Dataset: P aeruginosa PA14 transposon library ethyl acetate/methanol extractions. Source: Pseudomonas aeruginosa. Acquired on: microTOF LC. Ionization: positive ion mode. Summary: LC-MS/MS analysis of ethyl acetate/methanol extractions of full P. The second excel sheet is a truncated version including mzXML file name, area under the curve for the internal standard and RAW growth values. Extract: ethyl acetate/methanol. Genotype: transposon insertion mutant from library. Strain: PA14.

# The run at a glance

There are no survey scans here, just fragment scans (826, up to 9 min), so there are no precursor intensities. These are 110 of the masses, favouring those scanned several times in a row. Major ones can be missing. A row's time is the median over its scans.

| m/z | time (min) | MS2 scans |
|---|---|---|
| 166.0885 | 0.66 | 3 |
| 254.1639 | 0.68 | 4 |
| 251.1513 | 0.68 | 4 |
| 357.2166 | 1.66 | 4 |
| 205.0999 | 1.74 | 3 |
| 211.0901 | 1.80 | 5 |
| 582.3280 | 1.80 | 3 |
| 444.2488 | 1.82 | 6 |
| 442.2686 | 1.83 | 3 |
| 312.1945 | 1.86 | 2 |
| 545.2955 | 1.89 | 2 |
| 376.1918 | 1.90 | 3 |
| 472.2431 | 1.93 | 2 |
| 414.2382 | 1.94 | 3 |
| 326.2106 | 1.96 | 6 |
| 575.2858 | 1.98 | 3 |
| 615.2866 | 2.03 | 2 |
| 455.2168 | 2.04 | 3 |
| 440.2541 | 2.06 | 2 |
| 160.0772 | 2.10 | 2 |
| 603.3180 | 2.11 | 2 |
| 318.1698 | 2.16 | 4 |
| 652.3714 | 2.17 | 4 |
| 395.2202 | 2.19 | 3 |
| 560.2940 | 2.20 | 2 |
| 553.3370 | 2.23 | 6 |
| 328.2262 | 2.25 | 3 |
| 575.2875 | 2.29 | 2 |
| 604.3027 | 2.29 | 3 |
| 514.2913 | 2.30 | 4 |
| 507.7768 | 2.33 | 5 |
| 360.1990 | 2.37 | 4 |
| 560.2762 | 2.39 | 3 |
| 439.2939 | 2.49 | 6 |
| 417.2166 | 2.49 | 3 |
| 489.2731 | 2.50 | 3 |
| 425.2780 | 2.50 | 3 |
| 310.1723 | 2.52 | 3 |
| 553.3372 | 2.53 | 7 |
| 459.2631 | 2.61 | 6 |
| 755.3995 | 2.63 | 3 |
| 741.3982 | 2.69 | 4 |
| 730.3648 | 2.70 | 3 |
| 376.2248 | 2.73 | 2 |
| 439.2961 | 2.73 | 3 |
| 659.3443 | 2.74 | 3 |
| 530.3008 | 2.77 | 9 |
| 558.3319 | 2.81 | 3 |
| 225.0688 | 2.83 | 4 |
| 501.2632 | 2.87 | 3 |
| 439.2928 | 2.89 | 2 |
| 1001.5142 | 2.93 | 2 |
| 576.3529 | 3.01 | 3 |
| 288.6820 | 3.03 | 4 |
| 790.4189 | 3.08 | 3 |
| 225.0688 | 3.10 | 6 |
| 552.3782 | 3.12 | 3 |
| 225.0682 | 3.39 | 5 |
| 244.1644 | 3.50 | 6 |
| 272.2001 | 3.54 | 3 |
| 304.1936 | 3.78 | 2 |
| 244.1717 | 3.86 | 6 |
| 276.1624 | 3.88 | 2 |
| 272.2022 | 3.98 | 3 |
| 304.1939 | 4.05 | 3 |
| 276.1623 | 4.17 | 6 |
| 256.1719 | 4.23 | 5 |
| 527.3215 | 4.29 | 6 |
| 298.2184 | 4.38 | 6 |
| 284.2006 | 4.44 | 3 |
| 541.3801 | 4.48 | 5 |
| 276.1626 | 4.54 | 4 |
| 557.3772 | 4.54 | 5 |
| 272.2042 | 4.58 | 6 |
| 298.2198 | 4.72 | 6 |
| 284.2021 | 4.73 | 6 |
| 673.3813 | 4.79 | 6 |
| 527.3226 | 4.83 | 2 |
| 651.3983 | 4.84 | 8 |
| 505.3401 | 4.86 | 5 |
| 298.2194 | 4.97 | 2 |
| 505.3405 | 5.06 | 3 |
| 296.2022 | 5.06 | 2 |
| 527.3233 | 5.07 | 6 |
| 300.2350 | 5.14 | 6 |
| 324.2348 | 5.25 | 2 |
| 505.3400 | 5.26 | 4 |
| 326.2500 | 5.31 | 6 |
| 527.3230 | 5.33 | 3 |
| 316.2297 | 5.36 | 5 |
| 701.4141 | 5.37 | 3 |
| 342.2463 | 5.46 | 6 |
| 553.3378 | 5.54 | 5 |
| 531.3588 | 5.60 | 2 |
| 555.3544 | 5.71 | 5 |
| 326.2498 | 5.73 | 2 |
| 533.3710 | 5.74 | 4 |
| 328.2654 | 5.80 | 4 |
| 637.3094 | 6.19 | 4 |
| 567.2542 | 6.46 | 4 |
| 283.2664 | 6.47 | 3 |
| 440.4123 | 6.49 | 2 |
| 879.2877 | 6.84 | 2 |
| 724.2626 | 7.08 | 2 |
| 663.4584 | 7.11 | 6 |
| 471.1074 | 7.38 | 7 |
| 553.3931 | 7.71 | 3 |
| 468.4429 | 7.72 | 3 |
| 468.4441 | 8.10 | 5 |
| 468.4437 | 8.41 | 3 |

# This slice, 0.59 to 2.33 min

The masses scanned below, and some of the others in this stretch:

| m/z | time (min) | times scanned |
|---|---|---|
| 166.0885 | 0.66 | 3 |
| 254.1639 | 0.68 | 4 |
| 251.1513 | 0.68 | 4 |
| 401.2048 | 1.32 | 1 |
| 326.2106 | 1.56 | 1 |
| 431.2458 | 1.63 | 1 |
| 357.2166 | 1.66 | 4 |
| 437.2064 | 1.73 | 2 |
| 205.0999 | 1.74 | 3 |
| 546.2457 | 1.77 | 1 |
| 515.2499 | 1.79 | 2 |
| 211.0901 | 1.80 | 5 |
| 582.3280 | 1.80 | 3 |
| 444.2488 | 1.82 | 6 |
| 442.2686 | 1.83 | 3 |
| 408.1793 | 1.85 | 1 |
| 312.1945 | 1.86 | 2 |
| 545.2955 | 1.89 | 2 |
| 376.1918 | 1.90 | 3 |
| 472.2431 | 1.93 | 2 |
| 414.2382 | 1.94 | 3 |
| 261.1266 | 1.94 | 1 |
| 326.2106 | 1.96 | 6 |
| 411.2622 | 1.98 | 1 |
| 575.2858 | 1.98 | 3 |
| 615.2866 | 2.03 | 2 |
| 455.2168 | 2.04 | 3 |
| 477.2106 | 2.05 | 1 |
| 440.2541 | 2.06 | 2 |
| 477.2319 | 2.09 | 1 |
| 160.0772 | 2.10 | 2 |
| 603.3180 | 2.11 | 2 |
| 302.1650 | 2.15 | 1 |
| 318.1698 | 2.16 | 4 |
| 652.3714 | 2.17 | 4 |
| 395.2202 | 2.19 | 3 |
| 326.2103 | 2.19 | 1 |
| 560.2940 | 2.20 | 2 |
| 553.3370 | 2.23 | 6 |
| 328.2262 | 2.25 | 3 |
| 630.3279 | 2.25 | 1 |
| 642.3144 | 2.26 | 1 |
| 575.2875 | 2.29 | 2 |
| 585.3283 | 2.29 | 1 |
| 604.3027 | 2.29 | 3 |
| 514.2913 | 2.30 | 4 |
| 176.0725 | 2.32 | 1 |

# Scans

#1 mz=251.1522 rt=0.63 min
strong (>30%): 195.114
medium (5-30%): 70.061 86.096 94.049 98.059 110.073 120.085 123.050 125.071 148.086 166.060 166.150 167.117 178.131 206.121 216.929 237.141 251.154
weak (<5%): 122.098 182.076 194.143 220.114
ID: C12H19N4O2+; most likely C12H18N4O2 as [M+H]+. No structure assigned.
Peak formulas, by exact mass: m/z 86.096 C5H12N+; m/z 98.059 C5H8NO+; m/z 122.098 C8H12N+; m/z 125.071 C6H9N2O+; m/z 148.086 C8H10N3+; m/z 166.060 C7H8N3O2+; m/z 167.117 C9H15N2O+; m/z 195.114 C10H15N2O2+
Chance of each structure for C12H18N4O2 [M+H]+: Cyclo(histidyl-leucyl), CC(C)CC1NC(=O)C(Cc2cnc[nH]2)NC1=O: 0.37; other: 0.63

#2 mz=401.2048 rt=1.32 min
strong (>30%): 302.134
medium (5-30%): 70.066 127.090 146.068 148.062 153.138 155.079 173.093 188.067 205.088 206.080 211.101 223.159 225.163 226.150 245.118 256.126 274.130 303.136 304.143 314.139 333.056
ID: C17H29N4O7+; most likely C17H28N4O7 as [M+H]+. No structure assigned. A better scan would help confirm this.
Peak formulas, by exact mass: m/z 70.066 C4H8N+; m/z 148.062 C5H10NO4+; m/z 153.138 C9H17N2+; m/z 173.093 C7H13N2O3+; m/z 188.067 C6H10N3O4+; m/z 205.088 C12H13O3+; m/z 206.080 C11H12NO3+; m/z 245.118 C15H17O3+; m/z 274.130 C12H20NO6+; m/z 302.134 C12H20N3O6+
Chance of each structure for C17H28N4O7 [M+H]+: CC(C)C(N)C(=O)N1CCCC1C(=O)NCC(=O)NC(CCC(=O)O)C(=O)O (in silico): 0.16; other: 0.84

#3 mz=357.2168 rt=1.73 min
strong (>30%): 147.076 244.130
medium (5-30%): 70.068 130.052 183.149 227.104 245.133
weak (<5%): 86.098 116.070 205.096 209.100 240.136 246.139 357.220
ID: [M+H]+ of C16H28N4O5; a weak lead is Ile-Pro-Gln, CCC(C)C(N)C(=O)N1CCCC1C(=O)NC(CCC(N)=O)C(=O)O or something close to it.
Peak formulas, by exact mass: m/z 130.052 C5H8NO3+; m/z 147.076 C5H11N2O3+; m/z 183.149 C10H19N2O+
Chance of each structure for C16H28N4O5 [M+H]+: Ile-Pro-Gln, CCC(C)C(N)C(=O)N1CCCC1C(=O)NC(CCC(N)=O)C(=O)O: 0.38; Leu-Pro-Gln, CC(C)CC(N)C(=O)N1CCCC1C(=O)NC(CCC(N)=O)C(=O)O: 0.20; other: 0.42

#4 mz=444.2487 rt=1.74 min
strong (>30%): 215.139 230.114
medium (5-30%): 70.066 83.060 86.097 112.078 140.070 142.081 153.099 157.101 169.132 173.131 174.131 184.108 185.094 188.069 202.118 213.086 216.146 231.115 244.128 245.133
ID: C19H34N5O7+; most likely C19H33N5O7 as [M+H]+. No structure assigned.
Peak formulas, by exact mass: m/z 70.066 C4H8N+; m/z 83.060 C4H7N2+; m/z 86.097 C5H12N+; m/z 140.070 C7H10NO2+; m/z 157.101 C12H13+; m/z 173.131 C13H17+; m/z 184.108 C8H14N3O2+; m/z 188.069 C11H10NO2+; m/z 202.118 C8H16N3O3+; m/z 213.086 C9H13N2O4+; m/z 215.139 C10H19N2O3+; m/z 216.146 C8H18N5O2+; m/z 230.114 C9H16N3O4+
Chance of each structure for C19H33N5O7 [M+H]+: CC(C)C(NC(=O)C1CCCN1C(=O)C(NC(=O)C(N)CCC(N)=O)C(C)O)C(=O)O (in silico): 0.14; CC(C)C(NC(=O)C1CCCN1C(=O)C(CCC(N)=O)NC(=O)C(N)C(C)O)C(=O)O (in silico): 0.03; other: 0.83

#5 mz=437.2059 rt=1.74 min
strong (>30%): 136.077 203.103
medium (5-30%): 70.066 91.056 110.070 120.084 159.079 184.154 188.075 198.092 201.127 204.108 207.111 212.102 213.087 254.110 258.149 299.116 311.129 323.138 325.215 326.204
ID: C20H29N4O7+; most likely C20H28N4O7 as [M+H]+. No structure assigned. A better scan would help confirm this.
Peak formulas, by exact mass: m/z 70.066 C4H8N+; m/z 110.070 C5H8N3+; m/z 136.077 C8H10NO+; m/z 198.092 C13H12NO+; m/z 201.127 C14H17O+; m/z 203.103 C8H15N2O4+; m/z 207.111 C11H15N2O2+; m/z 212.102 C9H14N3O3+; m/z 213.087 C9H13N2O4+; m/z 258.149 C16H20NO2+; m/z 325.215 C17H29N2O4+
Chance of each structure for C20H28N4O7 [M+H]+: CC(NC(=O)C(N)Cc1ccc(O)cc1)C(=O)N1CCCC1C(=O)NC(CO)C(=O)O (in silico): 0.08; CC(N)C(=O)NC(Cc1ccc(O)cc1)C(=O)N1CCCC1C(=O)NC(CO)C(=O)O (in silico): 0.05; other: 0.87

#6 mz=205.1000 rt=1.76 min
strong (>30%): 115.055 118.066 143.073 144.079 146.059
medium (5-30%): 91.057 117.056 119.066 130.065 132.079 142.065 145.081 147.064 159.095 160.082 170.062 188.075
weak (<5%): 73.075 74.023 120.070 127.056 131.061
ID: [M+H]+ of C11H12N2O2, probably Tryptophan, NC(Cc1c[nH]c2ccccc12)C(=O)O. Class: Indoles and derivatives.
Peak formulas, by exact mass: m/z 115.055 C9H7+; m/z 118.066 C8H8N+ (*c1c[nH]c2ccccc12); m/z 127.056 C10H7+; m/z 130.065 C9H8N+ indolylmethyl (quinolinium); m/z 142.065 C10H8N+; m/z 144.079 C10H10N+; m/z 146.059 C9H8NO+
Chance of each structure for C11H12N2O2 [M+H]+: Tryptophan, NC(Cc1c[nH]c2ccccc12)C(=O)O: 0.71; other: 0.29

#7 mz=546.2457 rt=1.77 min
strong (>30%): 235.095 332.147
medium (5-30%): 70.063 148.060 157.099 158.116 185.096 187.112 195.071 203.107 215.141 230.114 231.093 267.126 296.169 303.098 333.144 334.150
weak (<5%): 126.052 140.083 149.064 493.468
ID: C22H36N5O11+; most likely C22H35N5O11 as [M+H]+. No structure assigned. A better scan would help confirm this.
Peak formulas, by exact mass: m/z 140.083 C6H10N3O+; m/z 148.060 C5H10NO4+; m/z 185.096 C13H13O+; m/z 187.112 C13H15O+; m/z 195.071 C4H11N4O5+; m/z 203.107 C13H15O2+; m/z 230.114 C9H16N3O4+
Chance of each structure for C22H35N5O11 [M+H]+: CC(C)C(NC(=O)C(N)CC(=O)O)C(=O)N1CCCC1C(=O)NC(CO)C(=O)NC(CCC(=O)O)C(=O)O (in silico): 0.19; other: 0.81

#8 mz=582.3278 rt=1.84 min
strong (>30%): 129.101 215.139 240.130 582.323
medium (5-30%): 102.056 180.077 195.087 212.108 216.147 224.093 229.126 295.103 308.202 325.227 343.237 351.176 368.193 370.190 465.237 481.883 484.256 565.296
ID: C26H44N7O8+; most likely C26H43N7O8 as [M+H]+. No structure assigned. A better scan would help confirm this.
Peak formulas, by exact mass: m/z 102.056 C4H8NO2+; m/z 180.077 C8H10N3O2+; m/z 215.139 C10H19N2O3+; m/z 240.130 C6H18N5O5+; m/z 368.193 C16H26N5O5+; m/z 465.237 C22H33N4O7+; m/z 565.296 C26H41N6O8+; m/z 582.323 C26H44N7O8+ (precursor)
Chance of each structure for C26H43N7O8 [M+H]+: CC(C)C(NC(=O)C1CCCN1C(=O)C(CCCCN)NC(=O)C(CCC(N)=O)NC(=O)C1CCC(=O)N1)C(=O)O (in silico): 0.15; other: 0.85

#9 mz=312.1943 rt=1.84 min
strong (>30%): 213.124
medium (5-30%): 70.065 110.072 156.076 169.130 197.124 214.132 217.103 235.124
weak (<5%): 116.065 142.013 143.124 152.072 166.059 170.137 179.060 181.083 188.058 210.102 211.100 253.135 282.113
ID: [M+H]+ of C15H25N3O4; a weak lead is Val-pro-pro, CC(C)C(N)C(=O)N1CCCC1C(=O)N1CCCC1C(=O)O or something close to it.
Peak formulas, by exact mass: m/z 70.065 C4H8N+; m/z 110.072 C5H8N3+; m/z 156.076 C6H10N3O2+; m/z 166.059 C7H8N3O2+; m/z 210.102 C13H12N3+; m/z 213.124 C10H17N2O3+

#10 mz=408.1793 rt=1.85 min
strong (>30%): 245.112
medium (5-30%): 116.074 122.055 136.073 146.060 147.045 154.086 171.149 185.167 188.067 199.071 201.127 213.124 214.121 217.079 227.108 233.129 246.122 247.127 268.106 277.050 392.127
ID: C19H26N3O7+; most likely C19H25N3O7 as [M+H]+. No structure assigned. A better scan would help confirm this.
Peak formulas, by exact mass: m/z 146.060 C9H8NO+; m/z 147.045 C9H7O2+; m/z 154.086 C8H12NO2+; m/z 171.149 C9H19N2O+; m/z 188.067 C6H10N3O4+; m/z 199.071 C8H11N2O4+; m/z 201.127 C14H17O+; m/z 213.124 C10H17N2O3+; m/z 217.079 C15H9N2+; m/z 227.108 C15H15O2+; m/z 233.129 C13H17N2O2+; m/z 245.112 C10H17N2O5+; m/z 246.122 C13H16N3O2+; m/z 247.127 C10H19N2O5+
Chance of each structure for C19H25N3O7 [M+H]+: Tyr-Pro-Glu, NC(Cc1ccc(O)cc1)C(=O)N1CCCC1C(=O)NC(CCC(=O)O)C(=O)O: 0.15; COC(=O)CC(NC(=O)C1CCCN1C(=O)C(N)Cc1ccc(O)cc1)C(=O)O (in silico): 0.03; other: 0.82

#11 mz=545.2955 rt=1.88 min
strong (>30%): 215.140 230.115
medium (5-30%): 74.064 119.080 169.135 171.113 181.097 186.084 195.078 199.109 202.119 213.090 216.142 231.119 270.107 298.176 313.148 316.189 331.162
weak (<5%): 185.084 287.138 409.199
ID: C23H41N6O9+; most likely C23H40N6O9 as [M+H]+. No structure assigned. A better scan would help confirm this.
Peak formulas, by exact mass: m/z 169.135 C9H17N2O+; m/z 171.113 C8H15N2O2+; m/z 181.097 C9H13N2O2+; m/z 195.078 C9H11N2O3+; m/z 199.109 C9H15N2O3+; m/z 202.119 C8H16N3O3+; m/z 215.140 C10H19N2O3+; m/z 298.176 C14H24N3O4+; m/z 331.162 C13H23N4O6+
Chance of each structure for C23H40N6O9 [M+H]+: CC(C)C(NC(=O)C1CCCN1C(=O)C(NC(=O)C(CCC(N)=O)NC(=O)C(N)C(C)O)C(C)O)C(=O)O (in silico): 0.15; other: 0.85

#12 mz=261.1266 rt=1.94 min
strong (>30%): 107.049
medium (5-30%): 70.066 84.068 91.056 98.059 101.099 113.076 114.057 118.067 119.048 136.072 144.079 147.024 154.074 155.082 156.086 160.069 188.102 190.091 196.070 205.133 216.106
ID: [M+H]+ of C14H16N2O3; a weak lead is cyclo(tyrosyl-prolyl), O=C1NC(Cc2ccc(O)cc2)C(=O)N2CCCC12 or something close to it.
Peak formulas, by exact mass: m/z 70.066 C4H8N+; m/z 98.059 C5H8NO+; m/z 107.049 C7H7O+; m/z 119.048 C8H7O+; m/z 144.079 C10H10N+; m/z 155.082 C7H11N2O2+; m/z 205.133 C12H17N2O+

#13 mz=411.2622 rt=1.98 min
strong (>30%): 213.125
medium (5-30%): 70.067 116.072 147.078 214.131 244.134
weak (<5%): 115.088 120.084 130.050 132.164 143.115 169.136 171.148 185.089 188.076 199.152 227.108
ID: [M+H]+ of C20H34N4O5; a weak lead is CC(C)C(N)C(=O)NC(C(=O)N1CCCC1C(=O)N1CCCC1C(=O)O)C(C)C or something close to it. Class: Polypeptides.
Peak formulas, by exact mass: m/z 70.067 C4H8N+; m/z 116.072 C5H10NO2+; m/z 130.050 C5H8NO3+; m/z 171.148 C9H19N2O+

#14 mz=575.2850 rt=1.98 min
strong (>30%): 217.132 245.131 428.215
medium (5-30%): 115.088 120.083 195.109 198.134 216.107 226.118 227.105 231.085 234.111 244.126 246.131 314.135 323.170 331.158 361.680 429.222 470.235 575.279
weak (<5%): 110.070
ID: Best ion formula, uncertain: C27H39N6O8+. A better scan would help confirm this.
Peak formulas, by exact mass: m/z 110.070 C5H8N3+; m/z 115.088 C5H11N2O+; m/z 195.109 C5H15N4O4+; m/z 198.134 C8H16N5O+; m/z 216.107 C7H14N5O3+; m/z 226.118 C10H16N3O3+; m/z 244.126 C5H18N5O6+; m/z 470.235 C24H32N5O5+; m/z 575.279 C27H39N6O8+ (precursor)
Chance of each structure for C27H38N6O8 [M+H]+: NC(=O)CCC(NC(=O)C1CCCN1C(=O)C1CCCN1C(=O)C(N)Cc1ccccc1)C(=O)NC(CO)C(=O)O: 0.41; other: 0.59

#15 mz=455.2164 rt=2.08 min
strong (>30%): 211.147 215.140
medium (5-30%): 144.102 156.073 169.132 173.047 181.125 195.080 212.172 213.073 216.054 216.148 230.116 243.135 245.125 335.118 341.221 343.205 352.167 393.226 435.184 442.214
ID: C20H31N4O8+; most likely C20H30N4O8 as [M+H]+. No structure assigned. A better scan would help confirm this.
Peak formulas, by exact mass: m/z 144.102 C7H14NO2+; m/z 169.132 C9H17N2O+; m/z 195.080 C14H11O+; m/z 211.147 C16H19+; m/z 213.073 C5H13N2O7+; m/z 215.140 C10H19N2O3+; m/z 216.148 C13H18N3+; m/z 245.125 C9H17N4O4+; m/z 335.118 C11H19N4O8+; m/z 341.221 C16H29N4O4+
Chance of each structure for C20H30N4O8 [M+H]+: CC(C)C(NC(=O)C1CCCN1C(=O)C(CCC(=O)O)NC(=O)C1CCC(=O)N1)C(=O)O (in silico): 0.13; other: 0.87

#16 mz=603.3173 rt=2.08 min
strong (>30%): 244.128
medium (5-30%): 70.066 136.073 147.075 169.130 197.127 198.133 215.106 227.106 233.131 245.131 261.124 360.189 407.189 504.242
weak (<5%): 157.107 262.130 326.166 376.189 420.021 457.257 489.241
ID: Likely CC(C)C(N)C(=O)N1CCCC1C(=O)NC(Cc1ccc(O)cc1)C(=O)N1CCCC1C(=O)NC(CCC(N)=O)C(=O)O or a close isomer (C29H42N6O8, [M+H]+). Class: Polypeptides.
Peak formulas, by exact mass: m/z 70.066 C4H8N+; m/z 197.127 C10H17N2O2+; m/z 261.124 C14H17N2O3+; m/z 504.242 C24H34N5O7+

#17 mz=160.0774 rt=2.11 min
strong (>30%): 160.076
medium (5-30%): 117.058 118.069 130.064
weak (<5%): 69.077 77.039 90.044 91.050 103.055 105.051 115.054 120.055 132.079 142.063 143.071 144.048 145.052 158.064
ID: [M+H]+ of C10H9NO; a weak lead is Hydroxymethylquinoline, Cc1cc(O)c2ccccc2n1 or something close to it. Class: Quinolines and derivatives.
Peak formulas, by exact mass: m/z 77.039 C6H5+; m/z 103.055 C8H7+; m/z 115.054 C9H7+; m/z 130.064 C9H8N+; m/z 132.079 C9H10N+; m/z 160.076 C10H10NO+ (precursor)
Chance of each structure: Hydroxymethylquinoline, Cc1cc(O)c2ccccc2n1 as [M+H]+: 0.48; Echinopsine, C[n+]1ccc(O)c2ccccc21 as [M+H]+: 0.06; 1-methyl-2-quinolinone, C[n+]1c(O)ccc2ccccc21 as [M+H]+: 0.05; other: 0.41

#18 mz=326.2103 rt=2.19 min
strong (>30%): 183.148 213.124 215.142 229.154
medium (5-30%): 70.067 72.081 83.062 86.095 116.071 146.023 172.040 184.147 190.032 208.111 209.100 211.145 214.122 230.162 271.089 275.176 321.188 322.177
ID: C16H28N3O4+; most likely C16H27N3O4 as [M+H]+. No structure assigned.
Peak formulas, by exact mass: m/z 72.081 C4H10N+; m/z 83.062 C4H7N2+; m/z 86.095 C5H12N+; m/z 116.071 C5H10NO2+; m/z 172.040 C10H6NO2+; m/z 183.148 C10H19N2O+; m/z 208.111 C15H14N+; m/z 211.145 C11H19N2O2+; m/z 213.124 C10H17N2O3+; m/z 214.122 C14H16NO+; m/z 229.154 C11H21N2O3+
Chance of each structure for C16H27N3O4 [M+H]+: Ile-Pro-Pro, CCC(C)C(N)C(=O)N1CCCC1C(=O)N1CCCC1C(=O)O: 0.14; Leu-Pro-Pro, CC(C)CC(N)C(=O)N1CCCC1C(=O)N1CCCC1C(=O)O: 0.06; Pro-Ile-Pro, CCC(C)C(NC(=O)C1CCCN1)C(=O)N1CCCC1C(=O)O: 0.05; Pro-Leu-Pro, CC(C)CC(NC(=O)C1CCCN1)C(=O)N1CCCC1C(=O)O: 0.04; other: 0.71

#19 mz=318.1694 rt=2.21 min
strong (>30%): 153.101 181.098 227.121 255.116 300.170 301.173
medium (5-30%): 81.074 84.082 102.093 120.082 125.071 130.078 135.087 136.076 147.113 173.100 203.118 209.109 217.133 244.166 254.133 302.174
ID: Best ion formula, uncertain: C18H24NO4+. A better scan would help confirm this. Much of the strong signal is not assigned to this ion.

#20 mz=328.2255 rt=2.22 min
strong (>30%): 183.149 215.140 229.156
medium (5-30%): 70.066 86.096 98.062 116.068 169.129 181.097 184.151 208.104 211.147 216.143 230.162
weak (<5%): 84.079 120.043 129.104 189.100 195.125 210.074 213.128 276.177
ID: Best ion formula, uncertain: C16H30N3O4+. A better scan would help confirm this.
Peak formulas, by exact mass: m/z 70.066 C4H8N+; m/z 86.096 C5H12N+; m/z 181.097 C9H13N2O2+; m/z 183.149 C10H19N2O+; m/z 213.128 C15H17O+; m/z 215.140 C10H19N2O3+; m/z 229.156 C11H21N2O3+
Chance of each structure for C16H29N3O4 [M+H]+: Ile-Pro-Val, CCC(C)C(N)C(=O)N1CCCC1C(=O)NC(C(=O)O)C(C)C: 0.14; CCC(C)C(NC(=O)C1CCCN1C(=O)C(N)C(C)C)C(=O)O: 0.12; Diprotin B, CC(C)CC(NC(=O)C1CCCN1C(=O)C(N)C(C)C)C(=O)O: 0.07; Leu-Pro-Val, CC(C)CC(N)C(=O)N1CCCC1C(=O)NC(C(=O)O)C(C)C: 0.03; other: 0.64

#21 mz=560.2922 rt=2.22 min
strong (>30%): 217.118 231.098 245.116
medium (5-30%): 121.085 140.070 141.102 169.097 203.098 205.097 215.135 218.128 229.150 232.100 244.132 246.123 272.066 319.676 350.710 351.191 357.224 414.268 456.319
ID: C24H42N5O10+; most likely C24H41N5O10 as [M+H]+. No structure assigned. A better scan would help confirm this.
Peak formulas, by exact mass: m/z 121.085 C5H13O3+; m/z 140.070 C7H10NO2+; m/z 141.102 C7H13N2O+; m/z 169.097 C8H13N2O2+; m/z 205.097 C11H13N2O2+; m/z 217.118 C9H17N2O4+; m/z 218.128 C12H16N3O+; m/z 231.098 C9H15N2O5+; m/z 245.116 C15H17O3+; m/z 246.123 C13H16N3O2+; m/z 272.066 C13H10N3O4+
Chance of each structure for C24H41N5O10 [M+H]+: CCC(C)C(NC(=O)C(CCC(=O)O)NC(=O)C(N)C(C)O)C(=O)N1CCCC1C(=O)NC(C(=O)O)C(C)O (in silico): 0.11; CC(C)CC(NC(=O)C(CCC(=O)O)NC(=O)C(N)C(C)O)C(=O)N1CCCC1C(=O)NC(C(=O)O)C(C)O (in silico): 0.07; other: 0.82

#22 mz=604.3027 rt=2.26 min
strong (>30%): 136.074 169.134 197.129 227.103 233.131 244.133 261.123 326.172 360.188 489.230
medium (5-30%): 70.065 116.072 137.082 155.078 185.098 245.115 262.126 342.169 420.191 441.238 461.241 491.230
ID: [M+H]+ of C29H41N5O9; a weak lead is beta-casochemotide-1, CC(C)C(NC(=O)C1CCCN1C(=O)C(N)Cc1ccc(O)cc1)C(=O)NC(CCC(=O)O)C(=O)N1CCCC1C(=O)O or something close to it. A better scan would help confirm this.
Peak formulas, by exact mass: m/z 70.065 C4H8N+; m/z 116.072 C5H10NO2+; m/z 169.134 C9H17N2O+; m/z 185.098 C13H13O+; m/z 197.129 C10H17N2O2+; m/z 227.103 C10H15N2O4+; m/z 244.133 C15H18NO2+; m/z 261.123 C14H17N2O3+; m/z 420.191 C19H26N5O6+; m/z 489.230 C24H33N4O7+
Chance of each structure for C29H41N5O9 [M+H]+: beta-casochemotide-1, CC(C)C(NC(=O)C1CCCN1C(=O)C(N)Cc1ccc(O)cc1)C(=O)NC(CCC(=O)O)C(=O)N1CCCC1C(=O)O: 0.37; other: 0.63

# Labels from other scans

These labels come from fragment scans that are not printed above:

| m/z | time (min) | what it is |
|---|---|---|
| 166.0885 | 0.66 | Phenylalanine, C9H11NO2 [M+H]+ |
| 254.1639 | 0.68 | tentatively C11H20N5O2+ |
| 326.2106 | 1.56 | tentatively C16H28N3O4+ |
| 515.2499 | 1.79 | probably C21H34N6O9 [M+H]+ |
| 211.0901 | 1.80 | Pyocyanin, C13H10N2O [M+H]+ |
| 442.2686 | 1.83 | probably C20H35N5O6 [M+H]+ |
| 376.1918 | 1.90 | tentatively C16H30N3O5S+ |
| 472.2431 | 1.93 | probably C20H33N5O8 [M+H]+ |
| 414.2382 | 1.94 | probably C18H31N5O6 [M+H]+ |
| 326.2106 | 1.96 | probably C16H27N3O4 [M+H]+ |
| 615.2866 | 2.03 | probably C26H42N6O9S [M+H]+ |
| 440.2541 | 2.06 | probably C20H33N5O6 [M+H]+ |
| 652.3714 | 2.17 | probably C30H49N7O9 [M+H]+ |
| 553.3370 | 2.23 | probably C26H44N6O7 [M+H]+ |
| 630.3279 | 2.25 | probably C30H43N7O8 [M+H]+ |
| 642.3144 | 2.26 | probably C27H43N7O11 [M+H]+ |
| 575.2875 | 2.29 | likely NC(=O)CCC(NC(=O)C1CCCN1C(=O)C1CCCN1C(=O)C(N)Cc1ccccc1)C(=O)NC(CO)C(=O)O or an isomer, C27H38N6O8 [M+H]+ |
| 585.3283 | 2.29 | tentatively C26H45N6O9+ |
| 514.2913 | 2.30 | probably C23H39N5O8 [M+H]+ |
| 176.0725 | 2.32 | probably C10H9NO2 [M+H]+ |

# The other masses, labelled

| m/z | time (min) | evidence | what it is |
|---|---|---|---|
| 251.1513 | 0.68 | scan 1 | probably C12H18N4O2 [M+H]+ |
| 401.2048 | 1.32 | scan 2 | probably C17H28N4O7 [M+H]+ |
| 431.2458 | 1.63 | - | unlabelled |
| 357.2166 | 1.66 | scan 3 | tentatively Ile-Pro-Gln or an isomer, C16H28N4O5 [M+H]+ |
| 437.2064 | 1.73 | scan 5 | probably C20H28N4O7 [M+H]+ |
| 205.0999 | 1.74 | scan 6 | likely Tryptophan, C11H12N2O2 [M+H]+ |
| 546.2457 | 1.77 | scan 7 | probably C22H35N5O11 [M+H]+ |
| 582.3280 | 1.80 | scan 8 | probably C26H43N7O8 [M+H]+ |
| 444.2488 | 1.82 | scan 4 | probably C19H33N5O7 [M+H]+ |
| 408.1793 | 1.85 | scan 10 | probably C19H25N3O7 [M+H]+ |
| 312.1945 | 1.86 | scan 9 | tentatively Val-pro-pro or an isomer, C15H25N3O4 [M+H]+ |
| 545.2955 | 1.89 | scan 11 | probably C23H40N6O9 [M+H]+ |
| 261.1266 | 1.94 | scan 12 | tentatively cyclo(tyrosyl-prolyl) or an isomer, C14H16N2O3 [M+H]+ |
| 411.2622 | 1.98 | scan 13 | tentatively CC(C)C(N)C(=O)NC(C(=O)N1CCCC1C(=O)N1CCCC1C(=O)O)C(C)C or an isomer, C20H34N4O5 [M+H]+ |
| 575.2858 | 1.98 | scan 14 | tentatively C27H39N6O8+ |
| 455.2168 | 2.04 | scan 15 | probably C20H30N4O8 [M+H]+ |
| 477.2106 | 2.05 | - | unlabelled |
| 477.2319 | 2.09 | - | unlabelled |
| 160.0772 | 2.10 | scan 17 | tentatively Hydroxymethylquinoline or an isomer, C10H9NO [M+H]+ |
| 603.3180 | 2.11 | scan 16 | likely CC(C)C(N)C(=O)N1CCCC1C(=O)NC(Cc1ccc(O)cc1)C(=O)N1CCCC1C(=O)NC(CCC(N)=O)C(=O)O or an isomer, C29H42N6O8 [M+H]+ |
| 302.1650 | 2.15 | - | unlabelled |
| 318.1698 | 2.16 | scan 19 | tentatively C18H24NO4+ (the spectrum may be mixed) |
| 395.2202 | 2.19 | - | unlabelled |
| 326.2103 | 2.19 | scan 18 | probably C16H27N3O4 [M+H]+ |
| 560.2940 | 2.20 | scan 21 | probably C24H41N5O10 [M+H]+ |
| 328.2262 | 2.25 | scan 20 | tentatively C16H30N3O4+ |
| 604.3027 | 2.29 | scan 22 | tentatively beta-casochemotide-1 or an isomer, C29H41N5O9 [M+H]+ |